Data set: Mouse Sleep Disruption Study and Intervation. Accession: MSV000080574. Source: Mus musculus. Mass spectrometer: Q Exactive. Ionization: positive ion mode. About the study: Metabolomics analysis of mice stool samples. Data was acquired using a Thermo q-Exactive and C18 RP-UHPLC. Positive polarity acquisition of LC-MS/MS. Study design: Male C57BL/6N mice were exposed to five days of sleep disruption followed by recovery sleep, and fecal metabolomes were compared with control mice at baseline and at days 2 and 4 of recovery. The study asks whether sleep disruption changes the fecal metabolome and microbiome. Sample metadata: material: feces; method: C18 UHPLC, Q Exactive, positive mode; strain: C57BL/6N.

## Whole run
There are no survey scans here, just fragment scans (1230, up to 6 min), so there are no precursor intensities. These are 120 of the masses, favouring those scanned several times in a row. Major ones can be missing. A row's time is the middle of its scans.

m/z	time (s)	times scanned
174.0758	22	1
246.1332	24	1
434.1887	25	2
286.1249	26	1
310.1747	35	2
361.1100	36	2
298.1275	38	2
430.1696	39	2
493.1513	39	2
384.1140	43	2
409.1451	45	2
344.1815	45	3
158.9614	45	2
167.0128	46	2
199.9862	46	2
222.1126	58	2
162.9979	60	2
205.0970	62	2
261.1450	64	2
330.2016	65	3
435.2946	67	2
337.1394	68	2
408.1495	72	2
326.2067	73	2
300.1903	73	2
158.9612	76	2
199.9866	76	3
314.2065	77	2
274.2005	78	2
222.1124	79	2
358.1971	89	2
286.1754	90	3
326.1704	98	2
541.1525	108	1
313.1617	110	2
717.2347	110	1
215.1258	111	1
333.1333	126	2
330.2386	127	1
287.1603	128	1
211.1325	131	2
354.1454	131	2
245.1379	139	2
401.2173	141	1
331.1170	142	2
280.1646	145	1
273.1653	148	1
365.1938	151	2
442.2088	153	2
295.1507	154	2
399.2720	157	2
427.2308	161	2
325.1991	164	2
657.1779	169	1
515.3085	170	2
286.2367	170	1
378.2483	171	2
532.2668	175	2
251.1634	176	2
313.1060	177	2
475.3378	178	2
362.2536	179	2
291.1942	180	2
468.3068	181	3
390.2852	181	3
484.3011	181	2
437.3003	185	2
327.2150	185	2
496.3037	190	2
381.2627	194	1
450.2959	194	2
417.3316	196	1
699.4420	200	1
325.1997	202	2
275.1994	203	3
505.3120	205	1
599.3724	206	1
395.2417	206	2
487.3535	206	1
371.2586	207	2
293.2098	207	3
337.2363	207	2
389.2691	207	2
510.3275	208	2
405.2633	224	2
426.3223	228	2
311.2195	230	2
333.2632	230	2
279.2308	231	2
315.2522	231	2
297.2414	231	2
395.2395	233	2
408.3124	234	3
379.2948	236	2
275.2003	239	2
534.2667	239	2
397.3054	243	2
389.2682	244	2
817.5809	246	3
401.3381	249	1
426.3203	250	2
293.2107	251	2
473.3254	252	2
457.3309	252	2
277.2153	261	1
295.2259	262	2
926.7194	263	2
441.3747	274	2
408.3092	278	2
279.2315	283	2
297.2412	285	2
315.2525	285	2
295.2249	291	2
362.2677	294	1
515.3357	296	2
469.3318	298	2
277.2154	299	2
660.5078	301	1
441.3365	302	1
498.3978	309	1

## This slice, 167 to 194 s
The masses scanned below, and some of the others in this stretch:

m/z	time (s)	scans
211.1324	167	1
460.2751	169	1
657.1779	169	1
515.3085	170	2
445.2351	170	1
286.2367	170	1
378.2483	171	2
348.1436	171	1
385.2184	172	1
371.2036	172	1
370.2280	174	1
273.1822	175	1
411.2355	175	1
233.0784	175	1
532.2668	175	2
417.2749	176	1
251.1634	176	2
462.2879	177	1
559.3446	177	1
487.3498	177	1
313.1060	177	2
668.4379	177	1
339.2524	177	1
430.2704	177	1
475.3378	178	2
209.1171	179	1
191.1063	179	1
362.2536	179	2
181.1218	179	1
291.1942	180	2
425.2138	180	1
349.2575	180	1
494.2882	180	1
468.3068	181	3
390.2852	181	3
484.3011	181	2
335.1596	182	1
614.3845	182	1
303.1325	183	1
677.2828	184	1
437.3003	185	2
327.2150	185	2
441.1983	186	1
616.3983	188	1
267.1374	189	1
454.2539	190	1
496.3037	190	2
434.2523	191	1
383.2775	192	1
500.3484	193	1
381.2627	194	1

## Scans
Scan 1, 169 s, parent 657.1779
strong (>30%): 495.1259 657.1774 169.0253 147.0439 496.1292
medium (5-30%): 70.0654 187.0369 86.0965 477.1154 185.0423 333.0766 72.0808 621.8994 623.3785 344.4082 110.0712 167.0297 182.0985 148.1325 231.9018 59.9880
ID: Mass differences fit C6H10O5 to 495.1259, C6H12O6 to 477.1154. Small ions: 148.1325 C7H18NO2+, 86.0965 C5H12N+, 72.0808 C4H10N+, 70.0654 C4H8N+. Commonly read as 86.0965 (leucine or isoleucine immonium), 70.0654 (proline immonium), though other structures fit.

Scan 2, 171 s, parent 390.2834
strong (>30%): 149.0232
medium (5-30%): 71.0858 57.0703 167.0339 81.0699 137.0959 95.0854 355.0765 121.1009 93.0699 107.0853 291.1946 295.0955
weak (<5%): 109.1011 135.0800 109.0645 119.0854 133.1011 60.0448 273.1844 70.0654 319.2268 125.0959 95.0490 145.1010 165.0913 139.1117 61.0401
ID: Ion C20H40NO6+, likely [M+NH4]+ of C20H36O6; structure open. Confidence 0.75.
Assigned peaks: 291.1946 = C18H27O3+; 273.1844 = C18H25O2+; 167.0339 = C8H7O4+; 149.0232 = C8H5O3+; 137.0959 = C9H13O+; 135.0800 = C9H11O+; 133.1011 = C10H13+; 119.0854 = C9H11+; 109.1011 = C8H13+; 109.0645 = C7H9O+; 107.0853 = C8H11+; 95.0854 = C7H11+; 93.0699 = C7H9+; 81.0699 = C6H9+; 71.0858 = C5H11+; 57.0703 = C4H9+

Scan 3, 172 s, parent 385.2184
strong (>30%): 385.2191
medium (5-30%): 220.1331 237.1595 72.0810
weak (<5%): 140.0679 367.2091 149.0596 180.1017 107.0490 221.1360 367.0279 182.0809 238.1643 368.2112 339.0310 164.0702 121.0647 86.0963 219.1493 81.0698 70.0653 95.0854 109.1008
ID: The ion is C18H34NaO7+. Another ion of the same compound would help confirm this.

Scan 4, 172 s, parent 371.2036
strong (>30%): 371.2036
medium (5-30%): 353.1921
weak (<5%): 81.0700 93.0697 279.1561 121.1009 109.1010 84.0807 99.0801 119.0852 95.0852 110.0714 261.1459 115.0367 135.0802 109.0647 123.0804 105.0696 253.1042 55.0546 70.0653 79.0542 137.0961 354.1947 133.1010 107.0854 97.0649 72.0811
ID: Mass differences fit H2O to 353.1921. Small ions: 137.0961 C9H13O+, 133.1010 C10H13+, 119.0852 C9H11+, 109.1010 C8H13+, 107.0854 C8H11+, 105.0696 C8H9+, 97.0649 C6H9O+, 95.0852 C7H11+, 93.0697 C7H9+, 84.0807 C5H10N+, 81.0700 C6H9+, 79.0542 C6H7+, 72.0811 C4H10N+, 70.0653 C4H8N+, 55.0546 C4H7+. Commonly read as 84.0807 (lysine or pipecolate immonium), 70.0653 (proline immonium), though other structures fit.

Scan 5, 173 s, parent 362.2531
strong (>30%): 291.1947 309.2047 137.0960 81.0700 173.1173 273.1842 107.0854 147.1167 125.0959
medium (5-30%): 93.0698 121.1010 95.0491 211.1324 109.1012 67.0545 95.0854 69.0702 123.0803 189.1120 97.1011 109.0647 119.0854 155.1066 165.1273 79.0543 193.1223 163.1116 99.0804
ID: Ion C18H36NO6+, likely [M+NH4]+ of C18H32O6; structure open. Confidence 0.99.
Structure candidates for C18H32O6 [M+NH4]+, most likely first: delta14-10-PhytoF, CCC(O)C=CC1OC(C(O)CCCCCCCC(=O)O)CC1O 0.13; delta14-9-PhytoF, CCC(O)C=CC(O)C1CC(O)C(CCCCCCCC(=O)O)O1 0.09; delta10-13-PhytoF, CCC1OC(C(O)C=CC(O)CCCCCCCC(=O)O)CC1O 0.04; FA 18:2+4O, CCC(O)C1CC(O)C(C=CC(O)CCCCCCCC(=O)O)O1 0.04; not listed 0.70
Assigned peaks: 309.2047 = C18H29O4+ (loss of 2 H2O + NH3); 291.1947 = C18H27O3+; 273.1842 = C18H25O2+; 193.1223 = C12H17O2+; 189.1120 = C9H17O4+; 173.1173 = C9H17O3+; 165.1273 = C11H17O+; 163.1116 = C11H15O+; 155.1066 = C9H15O2+; 147.1167 = C11H15+; 137.0960 = C9H13O+; 125.0959 = C8H13O+; 123.0803 = C8H11O+; 119.0854 = C9H11+; 109.1012 = C8H13+; 109.0647 = C7H9O+; 107.0854 = C8H11+; 99.0804 = C6H11O+; 97.1011 = C7H13+; 95.0854 = C7H11+; 95.0491 = C6H7O+; 93.0698 = C7H9+; 81.0700 = C6H9+; 79.0543 = C6H7+; 69.0702 = C5H9+; 67.0545 = C5H7+

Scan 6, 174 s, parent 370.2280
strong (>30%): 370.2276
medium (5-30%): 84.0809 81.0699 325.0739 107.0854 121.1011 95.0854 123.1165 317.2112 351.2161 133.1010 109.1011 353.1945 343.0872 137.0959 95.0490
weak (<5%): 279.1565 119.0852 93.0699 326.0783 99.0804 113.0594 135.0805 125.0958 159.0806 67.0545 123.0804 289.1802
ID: Small ions: 135.0805 C9H11O+, 133.1010 C10H13+, 123.1165 C9H15+, 119.0852 C9H11+, 109.1011 C8H13+, 107.0854 C8H11+, 95.0854 C7H11+, 93.0699 C7H9+, 84.0809 C5H10N+, 81.0699 C6H9+, 67.0545 C5H7+. Commonly read as 84.0809 (lysine or pipecolate immonium), though other structures fit.

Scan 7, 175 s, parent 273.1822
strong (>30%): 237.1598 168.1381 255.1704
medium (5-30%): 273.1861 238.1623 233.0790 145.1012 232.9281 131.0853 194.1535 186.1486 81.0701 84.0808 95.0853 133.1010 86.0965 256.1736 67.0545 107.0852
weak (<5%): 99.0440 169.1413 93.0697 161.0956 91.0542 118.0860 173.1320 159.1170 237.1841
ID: Tentative composition C13H25N2O4+. Confidence 0.62.
Assigned peaks: 255.1704 = C13H23N2O3+ (loss of H2O); 237.1598 = C13H21N2O2+ (loss of 2 H2O); 194.1535 = C12H20NO+ (loss of CH5NO3); 186.1486 = C10H20NO2+ (loss of C3H5NO2); 168.1381 = C10H18NO+; 145.1012 = C11H13+; 133.1010 = C10H13+; 131.0853 = C10H11+; 107.0852 = C8H11+; 99.0440 = C5H7O2+; 95.0853 = C7H11+; 86.0965 = C5H12N+; 84.0808 = C5H10N+; 81.0701 = C6H9+; 67.0545 = C5H7+

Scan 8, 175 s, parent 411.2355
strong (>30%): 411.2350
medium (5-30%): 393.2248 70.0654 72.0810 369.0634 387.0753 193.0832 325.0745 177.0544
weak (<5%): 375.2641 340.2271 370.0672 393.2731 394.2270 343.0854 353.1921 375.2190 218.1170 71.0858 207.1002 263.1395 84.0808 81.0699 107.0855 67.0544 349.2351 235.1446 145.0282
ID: Mass differences fit H2O to 393.2248. Small ions: 107.0855 C8H11+, 84.0808 C5H10N+, 81.0699 C6H9+, 72.0810 C4H10N+, 71.0858 C5H11+, 70.0654 C4H8N+, 67.0544 C5H7+. Commonly read as 70.0654 (proline immonium), though other structures fit. Formula candidates: C17H35N2O9+ 0.09.

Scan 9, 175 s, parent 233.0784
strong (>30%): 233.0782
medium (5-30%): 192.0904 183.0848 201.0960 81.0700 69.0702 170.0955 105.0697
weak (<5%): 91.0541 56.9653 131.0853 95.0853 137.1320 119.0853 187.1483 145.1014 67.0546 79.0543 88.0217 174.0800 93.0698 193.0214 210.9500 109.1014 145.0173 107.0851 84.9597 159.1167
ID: The ion is C11H14NaO4+. This scan alone may not settle the call.

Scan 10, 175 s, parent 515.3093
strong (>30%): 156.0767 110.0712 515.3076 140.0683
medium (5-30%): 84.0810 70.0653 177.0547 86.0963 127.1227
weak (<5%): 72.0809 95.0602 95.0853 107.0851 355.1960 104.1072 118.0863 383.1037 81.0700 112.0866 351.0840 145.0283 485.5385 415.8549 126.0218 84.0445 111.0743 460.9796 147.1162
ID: Small ions: 127.1227 C7H15N2+, 86.0963 C5H12N+, 84.0810 C5H10N+, 70.0653 C4H8N+. Commonly read as 84.0810 (lysine or pipecolate immonium), though other structures fit.

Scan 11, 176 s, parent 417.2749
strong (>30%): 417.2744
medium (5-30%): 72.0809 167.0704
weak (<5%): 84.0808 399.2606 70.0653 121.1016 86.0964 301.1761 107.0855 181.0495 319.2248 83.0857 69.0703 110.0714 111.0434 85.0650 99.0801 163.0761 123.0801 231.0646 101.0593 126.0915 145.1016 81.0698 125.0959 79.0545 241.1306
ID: Formula candidates: C24H37N2O4+ 0.78. The first would be C24H36N2O4 as [M+H]+. Under C24H37N2O4+: assigned ions: 319.2248 C20H31O3+, 231.0646 C13H11O4+, 181.0495 C9H9O4+, 167.0704 C9H11O3+, 163.0761 C10H11O2+, 145.1016 C11H13+, 126.0915 C7H12NO+, 125.0959 C8H13O+, 123.0801 C8H11O+, 111.0434 C6H7O2+, 107.0855 C8H11+, 101.0593 C5H9O2+, 99.0801 C6H11O+, 86.0964 C5H12N+, 85.0650 C5H9O+, 84.0808 C5H10N+, 83.0857 C6H11+, 81.0698 C6H9+, 79.0545 C6H7+, 72.0809 C4H10N+, 70.0653 C4H8N+, 69.0703 C5H9+.

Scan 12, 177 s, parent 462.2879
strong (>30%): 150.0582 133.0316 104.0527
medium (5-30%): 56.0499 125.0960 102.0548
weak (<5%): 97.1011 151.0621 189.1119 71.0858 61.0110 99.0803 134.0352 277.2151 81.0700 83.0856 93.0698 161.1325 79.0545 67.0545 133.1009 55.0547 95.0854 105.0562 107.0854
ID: Tentative composition C23H44NO6S+. Confidence 0.72.
Assigned peaks: 189.1119 = C9H17O4+; 150.0582 = C5H12NO2S+; 133.0316 = C5H9O2S+; 125.0960 = C8H13O+; 104.0527 = C4H10NS+; 102.0548 = C4H8NO2+; 97.1011 = C7H13+; 56.0499 = C3H6N+

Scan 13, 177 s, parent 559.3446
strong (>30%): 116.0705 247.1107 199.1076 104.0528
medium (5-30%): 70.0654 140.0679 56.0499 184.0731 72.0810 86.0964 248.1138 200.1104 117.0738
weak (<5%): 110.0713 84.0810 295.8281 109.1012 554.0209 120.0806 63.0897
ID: Small ions: 116.0705 C5H10NO2+, 86.0964 C5H12N+, 72.0810 C4H10N+, 70.0654 C4H8N+, 56.0499 C3H6N+. Commonly read as 70.0654 (proline immonium), though other structures fit.

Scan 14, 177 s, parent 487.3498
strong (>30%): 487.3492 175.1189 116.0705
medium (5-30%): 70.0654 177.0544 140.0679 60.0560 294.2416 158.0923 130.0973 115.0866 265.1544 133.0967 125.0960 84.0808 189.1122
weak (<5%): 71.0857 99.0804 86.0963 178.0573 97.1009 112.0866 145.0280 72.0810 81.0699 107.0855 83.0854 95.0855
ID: Tentative composition C27H48N2NaO4+. Another ion of the same compound would help confirm this. Confidence 0.62.
Assigned peaks: 487.3492 = C27H48N2NaO4+ precursor; 265.1544 = C14H21N2O3+; 189.1122 = C9H17O4+; 177.0544 = C10H9O3+; 145.0280 = C9H5O2+; 140.0679 = C5H11NNaO2+; 133.0967 = C5H13N2O2+; 125.0960 = C8H13O+; 116.0705 = C5H10NO2+; 115.0866 = C5H11N2O+; 107.0855 = C8H11+; 99.0804 = C6H11O+; 97.1009 = C7H13+; 95.0855 = C7H11+; 86.0963 = C5H12N+; 84.0808 = C5H10N+; 83.0854 = C6H11+; 81.0699 = C6H9+; 72.0810 = C4H10N+; 71.0857 = C5H11+; 70.0654 = C4H8N+

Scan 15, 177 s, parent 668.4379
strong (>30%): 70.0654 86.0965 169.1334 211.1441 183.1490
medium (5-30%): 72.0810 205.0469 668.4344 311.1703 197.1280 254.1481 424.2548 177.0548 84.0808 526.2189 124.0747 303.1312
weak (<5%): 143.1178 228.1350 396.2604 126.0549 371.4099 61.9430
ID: Tentatively CCC(C)C(N)C(=O)N1CCCC1C(=O)NC(C(=O)NCC(=O)NC(CC(C)C)C(=O)NC(C(=O)NCC(=O)O)C(C)CC)C(C)C or a related isomer (C32H57N7O8, [M+H]+). Confidence 0.51.
Assigned peaks: 668.4344 = C32H58N7O8+ precursor; 424.2548 = C20H34N5O5+; 228.1350 = C10H18N3O3+; 211.1441 = C11H19N2O2+; 205.0469 = C7H5N6O2+; 197.1280 = C10H17N2O2+; 183.1490 = C10H19N2O+; 177.0548 = C10H9O3+; 169.1334 = C9H17N2O+; 143.1178 = C7H15N2O+; 126.0549 = C6H8NO2+; 124.0747 = C7H10NO+; 86.0965 = C5H12N+; 84.0808 = C5H10N+; 72.0810 = C4H10N+; 70.0654 = C4H8N+

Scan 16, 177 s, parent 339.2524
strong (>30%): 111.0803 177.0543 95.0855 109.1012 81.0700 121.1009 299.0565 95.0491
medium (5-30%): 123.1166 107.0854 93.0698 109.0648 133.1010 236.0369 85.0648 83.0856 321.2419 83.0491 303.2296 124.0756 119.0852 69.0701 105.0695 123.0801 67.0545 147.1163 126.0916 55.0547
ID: Mass differences fit H2O to 321.2419. Small ions: 147.1163 C11H15+, 133.1010 C10H13+, 126.0916 C7H12NO+, 124.0756 C7H10NO+, 123.1166 C9H15+, 119.0852 C9H11+, 109.1012 C8H13+, 109.0648 C7H9O+, 107.0854 C8H11+, 105.0695 C8H9+, 95.0855 C7H11+, 95.0491 C6H7O+, 93.0698 C7H9+, 83.0856 C6H11+, 83.0491 C5H7O+, 81.0700 C6H9+, 69.0701 C5H9+, 67.0545 C5H7+, 55.0547 C4H7+.

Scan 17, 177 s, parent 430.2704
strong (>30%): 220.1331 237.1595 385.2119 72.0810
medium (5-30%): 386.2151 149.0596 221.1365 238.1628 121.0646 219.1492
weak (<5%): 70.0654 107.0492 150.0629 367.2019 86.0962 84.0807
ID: Mass differences fit C2H7N to 385.2119. Small ions: 72.0810 C4H10N+. Formula candidates: C24H36N3O4+ 0.15.

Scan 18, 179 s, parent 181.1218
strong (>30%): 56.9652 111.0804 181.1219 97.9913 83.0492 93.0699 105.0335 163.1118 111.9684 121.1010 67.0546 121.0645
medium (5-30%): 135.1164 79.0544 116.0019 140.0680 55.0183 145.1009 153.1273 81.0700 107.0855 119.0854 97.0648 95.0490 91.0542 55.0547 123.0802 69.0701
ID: The ion is C11H17O2+. Confidence 1.00.
Assigned peaks: 181.1219 = C11H17O2+ precursor; 163.1118 = C11H15O+ (loss of H2O); 153.1273 = C10H17O+ (loss of CO); 145.1009 = C11H13+ (loss of 2 H2O); 135.1164 = C10H15+ (loss of CH2O2); 123.0802 = C8H11O+ (loss of C3H6O); 121.0645 = C8H9O+ (loss of C3H8O); 119.0854 = C9H11+ (loss of C2H6O2); 111.0804 = C7H11O+ (loss of C4H6O); 107.0855 = C8H11+ (loss of C3H6O2); 97.0648 = C6H9O+ (loss of C5H8O); 95.0490 = C6H7O+ (loss of C5H10O); 93.0699 = C7H9+ (loss of C4H8O2); 91.0542 = C7H7+ (loss of C4H10O2); 83.0492 = C5H7O+ (loss of C6H10O); 81.0700 = C6H9+; 79.0544 = C6H7+; 69.0701 = C5H9+; 67.0546 = C5H7+; 55.0547 = C4H7+; 55.0183 = C3H3O+

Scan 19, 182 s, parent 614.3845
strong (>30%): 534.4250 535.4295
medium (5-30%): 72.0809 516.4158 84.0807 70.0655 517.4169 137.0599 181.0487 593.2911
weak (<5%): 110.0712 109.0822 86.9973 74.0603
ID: Small ions: 84.0807 C5H10N+, 72.0809 C4H10N+, 70.0655 C4H8N+. Commonly read as 84.0807 (lysine or pipecolate immonium), though other structures fit.

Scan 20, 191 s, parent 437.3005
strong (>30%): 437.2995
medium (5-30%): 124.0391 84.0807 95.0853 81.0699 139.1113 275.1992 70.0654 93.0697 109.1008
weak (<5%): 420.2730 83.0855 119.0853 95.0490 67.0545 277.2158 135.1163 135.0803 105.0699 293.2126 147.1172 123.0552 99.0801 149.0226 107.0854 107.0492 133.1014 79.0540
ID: Tentative composition C24H41N2O5+. This scan alone may not settle the call. Confidence 0.83.
Assigned peaks: 437.2995 = C24H41N2O5+ precursor; 420.2730 = C24H38NO5+ (loss of NH3); 293.2126 = C21H27N+•; 277.2158 = C18H29O2+; 275.1992 = C18H27O2+; 149.0226 = C8H5O3+; 147.1172 = C11H15+; 139.1113 = C9H15O+; 135.1163 = C10H15+; 135.0803 = C9H11O+; 133.1014 = C10H13+; 124.0391 = C6H6NO2+; 123.0552 = C6H7N2O+; 119.0853 = C9H11+; 109.1008 = C8H13+; 107.0854 = C8H11+; 107.0492 = C7H7O+; 105.0699 = C8H9+; 99.0801 = C6H11O+; 95.0853 = C7H11+; 95.0490 = C6H7O+; 93.0697 = C7H9+; 84.0807 = C5H10N+; 83.0855 = C6H11+; 81.0699 = C6H9+; 79.0540 = C6H7+; 70.0654 = C4H8N+; 67.0545 = C5H7+

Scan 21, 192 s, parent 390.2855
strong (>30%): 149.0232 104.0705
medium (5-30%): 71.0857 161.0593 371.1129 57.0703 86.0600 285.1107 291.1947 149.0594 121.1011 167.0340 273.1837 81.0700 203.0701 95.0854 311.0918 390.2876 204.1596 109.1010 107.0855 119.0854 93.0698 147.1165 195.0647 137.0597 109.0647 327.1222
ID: Small ions: 147.1165 C11H15+, 119.0854 C9H11+, 109.1010 C8H13+, 107.0855 C8H11+, 104.0705 C4H10NO2+, 95.0854 C7H11+, 93.0698 C7H9+, 86.0600 C4H8NO+, 81.0700 C6H9+, 71.0857 C5H11+, 57.0703 C4H9+.

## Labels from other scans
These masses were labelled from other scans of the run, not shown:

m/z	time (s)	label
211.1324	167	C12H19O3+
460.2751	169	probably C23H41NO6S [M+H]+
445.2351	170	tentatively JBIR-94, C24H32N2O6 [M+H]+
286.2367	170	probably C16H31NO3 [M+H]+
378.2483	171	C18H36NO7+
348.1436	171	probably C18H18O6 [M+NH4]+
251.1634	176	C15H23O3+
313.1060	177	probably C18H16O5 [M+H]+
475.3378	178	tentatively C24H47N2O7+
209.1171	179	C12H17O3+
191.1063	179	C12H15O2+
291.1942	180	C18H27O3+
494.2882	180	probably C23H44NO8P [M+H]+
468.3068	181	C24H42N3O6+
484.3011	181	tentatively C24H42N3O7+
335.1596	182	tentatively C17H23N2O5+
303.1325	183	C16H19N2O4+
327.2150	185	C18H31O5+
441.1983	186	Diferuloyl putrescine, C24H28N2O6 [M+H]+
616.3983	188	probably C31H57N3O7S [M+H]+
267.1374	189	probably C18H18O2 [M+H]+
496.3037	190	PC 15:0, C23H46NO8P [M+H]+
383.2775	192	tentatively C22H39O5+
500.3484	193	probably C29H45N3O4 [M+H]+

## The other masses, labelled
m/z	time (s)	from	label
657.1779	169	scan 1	unassigned
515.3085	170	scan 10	unassigned
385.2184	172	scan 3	probably C18H34NaO7+
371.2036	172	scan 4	unassigned
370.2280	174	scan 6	unassigned
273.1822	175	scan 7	tentatively C13H25N2O4+
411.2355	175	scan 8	unassigned
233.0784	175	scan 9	probably C11H14NaO4+
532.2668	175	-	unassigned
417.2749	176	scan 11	unassigned
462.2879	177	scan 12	tentatively C23H44NO6S+
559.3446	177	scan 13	unassigned
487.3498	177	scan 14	tentatively C27H48N2NaO4+
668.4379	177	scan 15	tentatively CCC(C)C(N)C(=O)N1CCCC1C(=O)NC(C(=O)NCC(=O)NC(CC(C)C)C(=O)NC(C(=O)NCC(=O)O)C(C)CC)C(C)C or an isomer, C32H57N7O8 [M+H]+
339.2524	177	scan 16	unassigned
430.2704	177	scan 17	unassigned
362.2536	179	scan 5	probably C18H32O6 [M+NH4]+
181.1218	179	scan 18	C11H17O2+
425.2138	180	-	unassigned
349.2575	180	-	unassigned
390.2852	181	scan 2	probably C20H36O6 [M+NH4]+
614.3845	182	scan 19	unassigned
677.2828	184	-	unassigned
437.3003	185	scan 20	tentatively C24H41N2O5+
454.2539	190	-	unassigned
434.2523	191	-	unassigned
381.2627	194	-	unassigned